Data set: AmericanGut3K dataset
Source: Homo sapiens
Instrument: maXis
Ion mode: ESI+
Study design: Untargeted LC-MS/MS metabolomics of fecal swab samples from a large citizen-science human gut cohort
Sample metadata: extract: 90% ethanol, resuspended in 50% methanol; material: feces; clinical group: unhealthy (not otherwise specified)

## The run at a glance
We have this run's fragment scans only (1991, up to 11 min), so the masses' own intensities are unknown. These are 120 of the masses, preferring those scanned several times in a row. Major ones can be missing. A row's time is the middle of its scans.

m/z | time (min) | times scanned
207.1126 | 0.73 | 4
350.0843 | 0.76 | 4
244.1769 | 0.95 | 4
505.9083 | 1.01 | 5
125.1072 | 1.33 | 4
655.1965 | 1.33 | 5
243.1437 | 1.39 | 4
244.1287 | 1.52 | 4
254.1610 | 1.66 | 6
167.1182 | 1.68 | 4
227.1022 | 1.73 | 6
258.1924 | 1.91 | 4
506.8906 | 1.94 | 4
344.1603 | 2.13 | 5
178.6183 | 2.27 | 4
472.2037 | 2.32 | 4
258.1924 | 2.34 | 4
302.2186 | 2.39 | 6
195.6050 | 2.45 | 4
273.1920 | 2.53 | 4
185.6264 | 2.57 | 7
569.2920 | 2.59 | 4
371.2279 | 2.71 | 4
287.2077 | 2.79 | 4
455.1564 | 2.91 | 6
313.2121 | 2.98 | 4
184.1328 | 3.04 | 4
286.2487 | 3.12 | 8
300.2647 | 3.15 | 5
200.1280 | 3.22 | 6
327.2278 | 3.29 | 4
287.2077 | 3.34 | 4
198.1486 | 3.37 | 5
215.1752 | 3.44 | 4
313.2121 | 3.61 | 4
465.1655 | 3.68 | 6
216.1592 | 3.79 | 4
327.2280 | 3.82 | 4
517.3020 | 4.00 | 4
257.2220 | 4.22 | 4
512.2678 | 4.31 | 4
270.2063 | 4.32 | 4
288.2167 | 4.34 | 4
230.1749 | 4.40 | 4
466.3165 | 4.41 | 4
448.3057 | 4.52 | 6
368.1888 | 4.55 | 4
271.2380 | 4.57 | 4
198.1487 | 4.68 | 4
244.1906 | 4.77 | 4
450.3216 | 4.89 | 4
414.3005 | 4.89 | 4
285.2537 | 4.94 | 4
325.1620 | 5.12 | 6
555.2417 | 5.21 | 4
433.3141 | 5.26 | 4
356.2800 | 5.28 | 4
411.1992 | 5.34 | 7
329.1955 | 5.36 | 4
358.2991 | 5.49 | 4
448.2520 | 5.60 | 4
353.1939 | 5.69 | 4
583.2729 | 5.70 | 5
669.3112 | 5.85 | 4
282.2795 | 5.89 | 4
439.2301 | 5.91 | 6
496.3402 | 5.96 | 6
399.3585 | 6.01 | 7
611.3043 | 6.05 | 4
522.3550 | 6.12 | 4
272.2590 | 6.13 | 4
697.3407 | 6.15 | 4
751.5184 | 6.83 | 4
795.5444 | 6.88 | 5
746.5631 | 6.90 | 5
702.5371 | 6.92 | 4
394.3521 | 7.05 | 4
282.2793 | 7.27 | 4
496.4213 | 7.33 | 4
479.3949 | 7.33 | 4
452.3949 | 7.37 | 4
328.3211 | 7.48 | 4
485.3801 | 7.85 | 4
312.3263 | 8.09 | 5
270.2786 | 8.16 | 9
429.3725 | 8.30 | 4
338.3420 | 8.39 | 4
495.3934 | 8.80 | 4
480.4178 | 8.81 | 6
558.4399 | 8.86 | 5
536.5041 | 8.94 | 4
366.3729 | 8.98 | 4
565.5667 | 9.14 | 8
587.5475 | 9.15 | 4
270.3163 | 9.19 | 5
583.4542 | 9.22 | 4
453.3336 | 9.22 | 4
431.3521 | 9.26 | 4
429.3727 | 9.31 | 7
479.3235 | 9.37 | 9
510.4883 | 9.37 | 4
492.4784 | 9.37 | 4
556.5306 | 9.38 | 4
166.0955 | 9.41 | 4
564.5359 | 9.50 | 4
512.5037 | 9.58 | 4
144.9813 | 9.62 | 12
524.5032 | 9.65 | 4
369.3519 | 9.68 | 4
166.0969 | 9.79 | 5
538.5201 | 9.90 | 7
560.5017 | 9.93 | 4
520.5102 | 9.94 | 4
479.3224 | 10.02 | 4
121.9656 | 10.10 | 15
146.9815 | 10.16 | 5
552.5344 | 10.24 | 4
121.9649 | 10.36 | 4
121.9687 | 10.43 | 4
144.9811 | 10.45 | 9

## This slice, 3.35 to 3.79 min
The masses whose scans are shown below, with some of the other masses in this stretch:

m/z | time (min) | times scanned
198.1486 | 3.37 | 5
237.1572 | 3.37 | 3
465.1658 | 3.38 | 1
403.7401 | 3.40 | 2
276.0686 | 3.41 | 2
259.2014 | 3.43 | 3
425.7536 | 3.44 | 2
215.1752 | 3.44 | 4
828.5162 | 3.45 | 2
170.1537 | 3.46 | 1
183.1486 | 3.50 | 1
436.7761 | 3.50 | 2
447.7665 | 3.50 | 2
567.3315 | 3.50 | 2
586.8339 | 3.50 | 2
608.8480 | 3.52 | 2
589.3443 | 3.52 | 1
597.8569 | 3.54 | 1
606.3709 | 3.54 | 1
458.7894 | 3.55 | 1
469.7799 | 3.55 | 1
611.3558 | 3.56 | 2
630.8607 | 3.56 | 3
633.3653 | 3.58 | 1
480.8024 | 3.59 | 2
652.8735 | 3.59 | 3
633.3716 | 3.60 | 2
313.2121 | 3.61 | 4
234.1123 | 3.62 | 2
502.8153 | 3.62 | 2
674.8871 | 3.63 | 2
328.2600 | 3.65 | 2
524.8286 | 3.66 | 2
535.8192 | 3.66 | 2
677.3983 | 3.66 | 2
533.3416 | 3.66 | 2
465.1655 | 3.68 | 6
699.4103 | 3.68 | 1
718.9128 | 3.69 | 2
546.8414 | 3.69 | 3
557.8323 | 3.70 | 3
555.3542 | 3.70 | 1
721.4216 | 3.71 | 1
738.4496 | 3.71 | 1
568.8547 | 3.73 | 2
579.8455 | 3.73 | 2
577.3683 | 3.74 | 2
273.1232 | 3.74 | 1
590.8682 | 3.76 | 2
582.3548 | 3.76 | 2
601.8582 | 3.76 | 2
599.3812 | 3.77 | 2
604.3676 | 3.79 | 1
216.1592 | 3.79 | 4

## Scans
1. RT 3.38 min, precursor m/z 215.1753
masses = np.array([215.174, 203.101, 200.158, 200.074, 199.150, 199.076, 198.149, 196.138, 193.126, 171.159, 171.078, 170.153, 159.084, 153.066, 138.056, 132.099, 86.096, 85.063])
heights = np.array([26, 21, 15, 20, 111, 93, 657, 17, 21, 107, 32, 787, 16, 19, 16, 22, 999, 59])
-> Ion formula C11H23N2O2+; adduct and structure open. This ion alone may not settle the call. (p = 0.97).
Peak formulas, by exact mass:
- 215.174: C11H23N2O2+ (precursor)
- 198.149: C11H20NO2+ loss of NH3
- 170.153: C10H20NO+ loss of CH3NO
- 86.096: C5H12N+

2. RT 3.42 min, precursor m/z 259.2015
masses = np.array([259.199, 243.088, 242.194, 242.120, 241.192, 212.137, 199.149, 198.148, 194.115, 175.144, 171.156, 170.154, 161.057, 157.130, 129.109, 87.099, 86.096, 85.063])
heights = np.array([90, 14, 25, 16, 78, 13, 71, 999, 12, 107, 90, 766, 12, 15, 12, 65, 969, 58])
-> C13H27N2O3+; most likely C13H26N2O3 as [M+H]+. No structure assigned. (p = 0.97). Likely class: Carboxylic acids and derivatives.
Peak formulas, by exact mass:
- 259.199: C13H27N2O3+ (precursor)
- 241.192: C13H25N2O2+ loss of H2O
- 198.148: C11H20NO2+ loss of C2H7NO
- 175.144: C8H19N2O2+ loss of C5H8O
- 170.154: C10H20NO+ loss of C3H7NO2
- 86.096: C5H12N+
Possible structures for C13H26N2O3 [M+H]+ (probability):
- CC(C)CC(=O)NC(CC(C)C)C(=O)NCCO (0.15)
- none of these (0.85)

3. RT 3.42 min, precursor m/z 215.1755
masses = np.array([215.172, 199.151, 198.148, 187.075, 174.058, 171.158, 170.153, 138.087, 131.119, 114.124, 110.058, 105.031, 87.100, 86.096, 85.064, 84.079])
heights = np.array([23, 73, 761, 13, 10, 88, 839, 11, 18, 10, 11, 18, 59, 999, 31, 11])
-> C11H23N2O2+; most likely C11H22N2O2 as [M+H]+. No structure assigned. (p = 0.99). Likely class: Carboxylic acids and derivatives.
Peak formulas, by exact mass:
- 215.172: C11H23N2O2+ (precursor)
- 198.148: C11H20NO2+ loss of NH3
- 170.153: C10H20NO+ loss of CH3NO
- 86.096: C5H12N+

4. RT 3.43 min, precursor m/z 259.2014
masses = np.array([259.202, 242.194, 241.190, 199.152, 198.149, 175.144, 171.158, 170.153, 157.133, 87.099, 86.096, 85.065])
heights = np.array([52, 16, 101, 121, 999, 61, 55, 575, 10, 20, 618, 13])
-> C13H27N2O3+; most likely C13H26N2O3 as [M+H]+. No structure assigned. (p = 0.97). Likely class: Carboxylic acids and derivatives.
Peak formulas, by exact mass:
- 259.202: C13H27N2O3+ (precursor)
- 241.190: C13H25N2O2+ loss of H2O
- 198.149: C11H20NO2+ loss of C2H7NO
- 175.144: C8H19N2O2+ loss of C5H8O
- 170.153: C10H20NO+ loss of C3H7NO2
- 86.096: C5H12N+
Possible structures for C13H26N2O3 [M+H]+ (probability):
- CC(C)CC(=O)NC(CC(C)C)C(=O)NCCO (0.15)
- none of these (0.85)

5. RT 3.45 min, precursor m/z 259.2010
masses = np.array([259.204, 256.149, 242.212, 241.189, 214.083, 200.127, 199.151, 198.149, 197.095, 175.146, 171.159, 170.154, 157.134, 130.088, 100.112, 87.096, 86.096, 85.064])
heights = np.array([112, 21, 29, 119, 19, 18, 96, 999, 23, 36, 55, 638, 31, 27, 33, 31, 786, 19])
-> C13H27N2O3+; most likely C13H26N2O3 as [M+H]+. No structure assigned. (p = 0.96). Likely class: Carboxylic acids and derivatives.
Peak formulas, by exact mass:
- 198.149: C11H20NO2+ loss of C2H7NO
- 170.154: C10H20NO+ loss of C3H7NO2
- 86.096: C5H12N+
Possible structures for C13H26N2O3 [M+H]+ (probability):
- CC(C)CC(=O)NC(CC(C)C)C(=O)NCCO (0.15)
- none of these (0.85)

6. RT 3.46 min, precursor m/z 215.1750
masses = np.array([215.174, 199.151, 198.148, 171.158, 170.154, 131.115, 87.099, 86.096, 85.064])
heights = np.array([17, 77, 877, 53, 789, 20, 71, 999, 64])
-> C11H23N2O2+; most likely C11H22N2O2 as [M+H]+. No structure assigned. (p = 0.99). Likely class: Carboxylic acids and derivatives.
Peak formulas, by exact mass:
- 215.174: C11H23N2O2+ (precursor)
- 198.148: C11H20NO2+ loss of NH3
- 170.154: C10H20NO+ loss of CH3NO
- 86.096: C5H12N+
- 85.064: C5H9O+

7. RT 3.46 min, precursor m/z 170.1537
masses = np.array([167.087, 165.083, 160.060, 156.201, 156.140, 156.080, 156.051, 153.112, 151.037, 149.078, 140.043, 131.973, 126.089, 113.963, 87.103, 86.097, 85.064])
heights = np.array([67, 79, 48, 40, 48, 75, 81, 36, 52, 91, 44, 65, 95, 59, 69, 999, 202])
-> C10H20NO+; most likely C10H19NO as [M+H]+. No structure assigned. (p = 0.92).
Peak formulas, by exact mass:
- 86.097: C5H12N+ loss of C5H8O
- 85.064: C5H9O+ loss of C5H11N

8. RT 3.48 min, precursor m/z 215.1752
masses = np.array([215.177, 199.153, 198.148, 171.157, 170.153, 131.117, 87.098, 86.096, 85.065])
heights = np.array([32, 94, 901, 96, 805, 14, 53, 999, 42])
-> C11H23N2O2+; most likely C11H22N2O2 as [M+H]+. No structure assigned. (p = 0.99). Likely class: Carboxylic acids and derivatives.
Peak formulas, by exact mass:
- 215.177: C11H23N2O2+ (precursor)
- 198.148: C11H20NO2+ loss of NH3
- 170.153: C10H20NO+ loss of CH3NO
- 86.096: C5H12N+
- 85.065: C5H9O+

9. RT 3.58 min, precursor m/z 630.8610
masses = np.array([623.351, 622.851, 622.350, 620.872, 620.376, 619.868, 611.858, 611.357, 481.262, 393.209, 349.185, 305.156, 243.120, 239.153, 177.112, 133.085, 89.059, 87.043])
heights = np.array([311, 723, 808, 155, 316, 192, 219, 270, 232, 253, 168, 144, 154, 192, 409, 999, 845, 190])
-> Low-mass fragments fit 89.059 C4H9O2+, 87.043 C4H7O2+.

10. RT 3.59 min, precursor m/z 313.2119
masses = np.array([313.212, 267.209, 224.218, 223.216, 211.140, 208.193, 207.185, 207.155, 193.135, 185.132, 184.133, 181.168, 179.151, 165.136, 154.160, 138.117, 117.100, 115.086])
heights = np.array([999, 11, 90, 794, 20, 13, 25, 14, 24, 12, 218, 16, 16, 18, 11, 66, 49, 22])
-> Tentative formulas, best first: C16H29N2O4+, score 0.80. The first would be C16H28N2O4 as [M+H]+. Under C16H29N2O4+: peaks explained: 223.216 C14H27N2+, 184.133 C10H18NO2+.

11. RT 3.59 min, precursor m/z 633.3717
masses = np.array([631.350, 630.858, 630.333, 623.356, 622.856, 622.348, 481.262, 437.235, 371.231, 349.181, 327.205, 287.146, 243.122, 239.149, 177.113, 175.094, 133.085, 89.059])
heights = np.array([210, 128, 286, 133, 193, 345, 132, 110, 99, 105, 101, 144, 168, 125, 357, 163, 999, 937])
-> [M+H]+ of C28H56O15; best candidate, uncertain: COC(=O)CCOCCOCCOCCOCCOCCOCCOCCOCCOCCOCCOCCOCCO. A better scan would help confirm this. (p = 0.61).
Peak formulas, by exact mass:
- 287.146: C14H23O6+
- 243.122: C12H19O5+
- 239.149: C10H23O6+
- 133.085: C6H13O3+
- 89.059: C4H9O2+
Possible structures for C28H56O15 [M+H]+ (probability):
- COC(=O)CCOCCOCCOCCOCCOCCOCCOCCOCCOCCOCCOCCOCCO (0.61)
- none of these (0.39)

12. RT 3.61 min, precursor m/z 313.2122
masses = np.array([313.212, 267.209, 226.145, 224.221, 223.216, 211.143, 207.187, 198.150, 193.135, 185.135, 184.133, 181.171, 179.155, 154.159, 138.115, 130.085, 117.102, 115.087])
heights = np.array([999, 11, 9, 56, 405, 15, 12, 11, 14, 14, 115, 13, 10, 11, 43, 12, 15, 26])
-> Tentative formulas, best first: C16H29N2O4+, score 0.86. The first would be C16H28N2O4 as [M+H]+. Under C16H29N2O4+: fragments: 223.216 C14H27N2+, 184.133 C10H18NO2+.

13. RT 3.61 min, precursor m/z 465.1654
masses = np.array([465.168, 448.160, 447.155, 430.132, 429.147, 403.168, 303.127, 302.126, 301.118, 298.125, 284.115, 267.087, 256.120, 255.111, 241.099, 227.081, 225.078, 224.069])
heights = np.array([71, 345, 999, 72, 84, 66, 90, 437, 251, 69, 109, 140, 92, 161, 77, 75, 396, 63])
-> C25H25N2O7+; most likely C25H24N2O7 as [M+H]+. No structure assigned. A better scan would help confirm this. (p = 0.83).
Peak formulas, by exact mass:
- 465.168: C25H25N2O7+ (precursor)
- 447.155: C25H23N2O6+ loss of H2O
- 302.126: C16H18N2O4+•
- 301.118: C16H17N2O4+
- 284.115: C16H16N2O3+•
- 267.087: C16H13NO3+•
- 255.111: C15H15N2O2+
- 225.078: C14H11NO2+•
- 224.069: C14H10NO2+

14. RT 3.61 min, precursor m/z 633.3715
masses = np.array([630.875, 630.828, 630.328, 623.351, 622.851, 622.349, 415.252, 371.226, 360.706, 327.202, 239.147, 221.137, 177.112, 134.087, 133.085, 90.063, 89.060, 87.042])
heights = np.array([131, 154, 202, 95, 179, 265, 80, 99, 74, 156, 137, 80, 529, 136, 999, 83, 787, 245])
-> [M+H]+ of C28H56O15; best candidate, uncertain: COC(=O)CCOCCOCCOCCOCCOCCOCCOCCOCCOCCOCCOCCOCCO. A better scan would help confirm this. (p = 0.61).
Peak formulas, by exact mass:
- 415.252: C18H39O10+
- 371.226: C16H35O9+
- 327.202: C14H31O8+
- 239.147: C10H23O6+
- 221.137: C10H21O5+
- 177.112: C8H17O4+
- 133.085: C6H13O3+
- 89.060: C4H9O2+
Possible structures for C28H56O15 [M+H]+ (probability):
- COC(=O)CCOCCOCCOCCOCCOCCOCCOCCOCCOCCOCCOCCOCCO (0.61)
- none of these (0.39)

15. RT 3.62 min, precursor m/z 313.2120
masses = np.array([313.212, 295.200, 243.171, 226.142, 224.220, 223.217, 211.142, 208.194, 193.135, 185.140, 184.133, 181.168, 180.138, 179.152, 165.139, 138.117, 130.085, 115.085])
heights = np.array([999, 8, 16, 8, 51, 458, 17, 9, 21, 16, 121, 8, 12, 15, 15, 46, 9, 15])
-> Tentative formulas, best first: C16H29N2O4+, score 0.89. The first would be C16H28N2O4 as [M+H]+. Under C16H29N2O4+: fragment formulas: 223.217 C14H27N2+, 184.133 C10H18NO2+.

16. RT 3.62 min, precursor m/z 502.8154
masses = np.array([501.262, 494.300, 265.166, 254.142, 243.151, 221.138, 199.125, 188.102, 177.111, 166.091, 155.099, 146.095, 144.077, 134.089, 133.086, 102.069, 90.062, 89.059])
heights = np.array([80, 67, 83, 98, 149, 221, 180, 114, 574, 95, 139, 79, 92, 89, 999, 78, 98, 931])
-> Low-mass fragments fit 146.095 C10H12N+, 133.086 C6H13O3+, 89.059 C4H9O2+.

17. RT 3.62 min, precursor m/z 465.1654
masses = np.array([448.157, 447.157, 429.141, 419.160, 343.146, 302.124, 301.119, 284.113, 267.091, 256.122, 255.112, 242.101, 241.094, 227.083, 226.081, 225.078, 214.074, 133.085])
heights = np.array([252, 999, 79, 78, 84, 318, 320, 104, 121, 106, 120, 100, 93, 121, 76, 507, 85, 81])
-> C25H25N2O7+; most likely C25H24N2O7 as [M+H]+. No structure assigned. A better scan would help confirm this. (p = 0.83).
Peak formulas, by exact mass:
- 429.141: C25H21N2O5+ loss of 2 H2O
- 419.160: C24H23N2O5+ loss of CH2O2
- 302.124: C16H18N2O4+•
- 301.119: C16H17N2O4+
- 284.113: C13H18NO6+
- 267.091: C19H11N2+
- 255.112: C15H15N2O2+
- 242.101: C11H16NO5+
- 225.078: C14H11NO2+•

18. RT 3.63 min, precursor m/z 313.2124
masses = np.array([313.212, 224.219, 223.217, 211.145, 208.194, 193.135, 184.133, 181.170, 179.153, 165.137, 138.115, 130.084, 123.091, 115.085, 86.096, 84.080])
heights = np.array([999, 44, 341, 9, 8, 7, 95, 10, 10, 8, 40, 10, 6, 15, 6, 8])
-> Tentative formulas, best first: C16H29N2O4+, score 0.77. The first would be C16H28N2O4 as [M+H]+. Under C16H29N2O4+: assigned ions: 223.217 C14H27N2+, 184.133 C10H18NO2+, 115.085 C5H11N2O+.

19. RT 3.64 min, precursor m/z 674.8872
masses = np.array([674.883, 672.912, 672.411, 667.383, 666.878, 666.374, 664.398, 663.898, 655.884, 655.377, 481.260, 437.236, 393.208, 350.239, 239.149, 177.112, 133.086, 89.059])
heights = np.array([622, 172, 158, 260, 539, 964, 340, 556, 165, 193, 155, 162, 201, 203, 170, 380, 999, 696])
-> Low-mass fragments fit 133.086 C6H13O3+, 89.059 C4H9O2+.

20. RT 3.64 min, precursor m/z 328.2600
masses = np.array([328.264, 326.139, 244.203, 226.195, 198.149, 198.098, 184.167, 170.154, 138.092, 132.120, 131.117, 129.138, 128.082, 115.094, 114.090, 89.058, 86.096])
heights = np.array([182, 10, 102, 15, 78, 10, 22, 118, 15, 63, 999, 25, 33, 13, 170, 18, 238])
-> Tentative formulas, best first: C17H34N3O3+, score 0.33. Low-mass fragments fit 86.096 C5H12N+.

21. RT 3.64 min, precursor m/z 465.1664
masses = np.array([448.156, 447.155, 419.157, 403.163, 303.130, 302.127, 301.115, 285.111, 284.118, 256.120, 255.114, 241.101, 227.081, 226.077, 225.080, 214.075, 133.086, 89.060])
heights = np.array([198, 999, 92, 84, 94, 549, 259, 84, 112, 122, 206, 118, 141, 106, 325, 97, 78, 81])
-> C25H25N2O7+; most likely C25H24N2O7 as [M+H]+. No structure assigned. A better scan would help confirm this. (p = 0.82).
Peak formulas, by exact mass:
- 447.155: C25H23N2O6+ loss of H2O
- 419.157: C24H23N2O5+ loss of CH2O2
- 403.163: C24H23N2O4+ loss of CH2O3
- 302.127: C16H18N2O4+•
- 301.115: C13H19NO7+•
- 285.111: C17H17O4+
- 284.118: C21H16O+•
- 256.120: C15H16N2O2+•
- 227.081: C13H11N2O2+
- 226.077: C18H10+•

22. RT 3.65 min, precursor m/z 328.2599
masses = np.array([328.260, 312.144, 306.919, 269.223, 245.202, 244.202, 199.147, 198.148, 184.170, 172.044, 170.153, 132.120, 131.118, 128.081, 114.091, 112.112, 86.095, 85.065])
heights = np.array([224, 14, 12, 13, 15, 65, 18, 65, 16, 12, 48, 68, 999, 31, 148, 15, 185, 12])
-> Tentative formulas, best first: C17H34N3O3+, score 0.30. Low-mass fragments fit 131.118 C6H15N2O+, 86.095 C5H12N+.

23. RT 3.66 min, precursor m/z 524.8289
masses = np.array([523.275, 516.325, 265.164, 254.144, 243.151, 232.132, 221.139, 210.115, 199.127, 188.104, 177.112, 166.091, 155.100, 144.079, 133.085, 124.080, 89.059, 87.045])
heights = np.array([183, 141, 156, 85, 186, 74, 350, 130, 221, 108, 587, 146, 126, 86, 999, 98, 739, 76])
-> Low-mass fragments fit 89.059 C4H9O2+, 87.045 C4H7O2+.

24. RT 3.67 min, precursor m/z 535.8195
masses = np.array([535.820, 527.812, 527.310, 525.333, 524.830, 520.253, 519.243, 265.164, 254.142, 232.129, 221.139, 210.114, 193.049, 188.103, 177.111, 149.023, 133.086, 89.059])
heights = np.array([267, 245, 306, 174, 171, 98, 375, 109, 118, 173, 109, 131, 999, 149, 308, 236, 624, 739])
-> Low-mass fragments fit 133.086 C6H13O3+, 89.059 C4H9O2+.

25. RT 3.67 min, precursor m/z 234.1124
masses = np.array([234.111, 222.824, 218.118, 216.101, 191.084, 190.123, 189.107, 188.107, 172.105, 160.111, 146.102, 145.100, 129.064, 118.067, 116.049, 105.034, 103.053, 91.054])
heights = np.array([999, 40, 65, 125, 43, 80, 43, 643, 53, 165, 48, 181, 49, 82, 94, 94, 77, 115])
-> Ion formula C13H16NO3+; adduct and structure open. (p = 0.99).
Peak formulas, by exact mass:
- 234.111: C13H16NO3+ (precursor)
- 216.101: C13H14NO2+ loss of H2O
- 190.123: C12H16NO+ loss of CO2
- 188.107: C12H14NO+ loss of CH2O2
- 160.111: C11H14N+ loss of C2H2O3
- 145.100: C11H13+ loss of C2H3NO3
- 116.049: C8H6N+
- 103.053: C8H7+
- 91.054: C7H7+

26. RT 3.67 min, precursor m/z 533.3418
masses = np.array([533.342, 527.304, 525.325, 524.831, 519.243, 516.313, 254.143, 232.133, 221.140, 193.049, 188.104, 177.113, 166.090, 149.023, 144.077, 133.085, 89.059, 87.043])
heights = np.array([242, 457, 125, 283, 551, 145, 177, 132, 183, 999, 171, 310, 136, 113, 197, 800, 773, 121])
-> Neutral losses: NH3 to 516.313. Low-mass fragments fit 89.059 C4H9O2+, 87.043 C4H7O2+.

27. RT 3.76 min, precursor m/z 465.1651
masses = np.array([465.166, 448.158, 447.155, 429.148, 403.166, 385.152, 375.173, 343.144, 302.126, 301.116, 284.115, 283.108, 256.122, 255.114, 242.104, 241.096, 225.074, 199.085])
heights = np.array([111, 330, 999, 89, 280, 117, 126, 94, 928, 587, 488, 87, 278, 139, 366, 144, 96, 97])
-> C25H25N2O7+; most likely C25H24N2O7 as [M+H]+. No structure assigned. (p = 0.82).
Peak formulas, by exact mass:
- 465.166: C25H25N2O7+ (precursor)
- 447.155: C25H23N2O6+ loss of H2O
- 403.166: C24H23N2O4+ loss of CH2O3
- 343.144: C22H19N2O2+
- 302.126: C16H18N2O4+•
- 301.116: C16H17N2O4+
- 284.115: C16H16N2O3+•
- 283.108: C16H15N2O3+
- 242.104: C14H14N2O2+•
- 241.096: C14H13N2O2+
- 225.074: C11H13O5+
- 199.085: C12H11N2O+

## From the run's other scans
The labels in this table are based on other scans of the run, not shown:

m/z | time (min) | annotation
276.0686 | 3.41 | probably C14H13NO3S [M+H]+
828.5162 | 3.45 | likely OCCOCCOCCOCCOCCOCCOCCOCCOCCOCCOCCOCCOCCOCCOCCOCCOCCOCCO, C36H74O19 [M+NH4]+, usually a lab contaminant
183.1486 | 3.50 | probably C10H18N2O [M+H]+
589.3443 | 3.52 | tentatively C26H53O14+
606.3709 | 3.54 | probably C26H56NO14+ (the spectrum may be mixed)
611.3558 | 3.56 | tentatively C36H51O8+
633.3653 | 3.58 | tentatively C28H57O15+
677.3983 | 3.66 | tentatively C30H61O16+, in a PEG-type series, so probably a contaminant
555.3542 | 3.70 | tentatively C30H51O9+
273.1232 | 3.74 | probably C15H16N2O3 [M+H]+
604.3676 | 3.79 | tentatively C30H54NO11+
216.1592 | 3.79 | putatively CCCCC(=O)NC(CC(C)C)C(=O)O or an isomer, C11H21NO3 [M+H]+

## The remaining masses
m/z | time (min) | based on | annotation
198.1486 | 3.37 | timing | probably [M+H-NH3]+ of the molecule that gives 215.1752 (C11H22N2O2)
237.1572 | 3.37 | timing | probably [M+Na]+ of the molecule that gives 215.1752 (C11H22N2O2)
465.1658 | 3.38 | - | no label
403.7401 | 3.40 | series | likely a PEG-type polymer or detergent, one of a series with steps of C2H4O
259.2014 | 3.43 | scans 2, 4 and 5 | probably C13H26N2O3 [M+H]+
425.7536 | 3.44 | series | likely a PEG-type polymer or detergent, one of a series with steps of C2H4O
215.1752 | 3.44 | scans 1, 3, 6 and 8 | probably C11H22N2O2 [M+H]+
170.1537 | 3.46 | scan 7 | probably C10H19NO [M+H]+
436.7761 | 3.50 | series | likely a PEG-type polymer or detergent, one of a series with steps of C2H4O
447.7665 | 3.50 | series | likely a PEG-type polymer or detergent, one of a series with steps of C2H4O
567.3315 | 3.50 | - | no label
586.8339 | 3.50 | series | likely a PEG-type polymer or detergent, one of a series with steps of C2H4O
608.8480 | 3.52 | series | likely a PEG-type polymer or detergent, one of a series with steps of C2H4O
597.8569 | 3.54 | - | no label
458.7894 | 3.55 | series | likely a PEG-type polymer or detergent, one of a series with steps of C2H4O
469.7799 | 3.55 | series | likely a PEG-type polymer or detergent, one of a series with steps of C2H4O
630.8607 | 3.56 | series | likely a PEG-type polymer or detergent, one of a series with steps of C2H4O
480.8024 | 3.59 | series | likely a PEG-type polymer or detergent, one of a series with steps of C2H4O
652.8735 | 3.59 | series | likely a PEG-type polymer or detergent, one of a series with steps of C2H4O
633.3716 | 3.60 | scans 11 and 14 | tentatively COC(=O)CCOCCOCCOCCOCCOCCOCCOCCOCCOCCOCCOCCOCCO, C28H56O15 [M+H]+, usually a lab contaminant
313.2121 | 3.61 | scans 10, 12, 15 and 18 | no label
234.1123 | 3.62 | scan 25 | C13H16NO3+
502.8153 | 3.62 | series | likely a PEG-type polymer or detergent, one of a series with steps of C2H4O
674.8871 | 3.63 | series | likely a PEG-type polymer or detergent, one of a series with steps of C2H4O
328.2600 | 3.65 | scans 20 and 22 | no label
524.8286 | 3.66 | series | likely a PEG-type polymer or detergent, one of a series with steps of C2H4O
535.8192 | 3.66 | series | likely a PEG-type polymer or detergent, one of a series with steps of C2H4O
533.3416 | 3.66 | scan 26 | no label
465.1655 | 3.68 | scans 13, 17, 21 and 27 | probably C25H24N2O7 [M+H]+
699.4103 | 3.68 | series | likely a PEG-type polymer or detergent, one of a series with steps of C2H4O
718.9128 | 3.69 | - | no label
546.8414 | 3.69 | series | likely a PEG-type polymer or detergent, one of a series with steps of C2H4O
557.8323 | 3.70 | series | likely a PEG-type polymer or detergent, one of a series with steps of C2H4O
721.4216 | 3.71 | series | likely a PEG-type polymer or detergent, one of a series with steps of C2H4O
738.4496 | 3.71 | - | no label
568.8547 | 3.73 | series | likely a PEG-type polymer or detergent, one of a series with steps of C2H4O
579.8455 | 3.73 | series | likely a PEG-type polymer or detergent, one of a series with steps of C2H4O
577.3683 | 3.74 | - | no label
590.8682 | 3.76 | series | likely a PEG-type polymer or detergent, one of a series with steps of C2H4O
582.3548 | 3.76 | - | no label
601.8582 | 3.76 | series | likely a PEG-type polymer or detergent, one of a series with steps of C2H4O
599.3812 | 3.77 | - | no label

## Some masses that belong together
- At 3.44 min, 3 masses probably come from one molecule, C11H22N2O2: 215.1752 [M+H]+, 237.1572 [M+Na]+ and 198.1486 [M+H-NH3]+.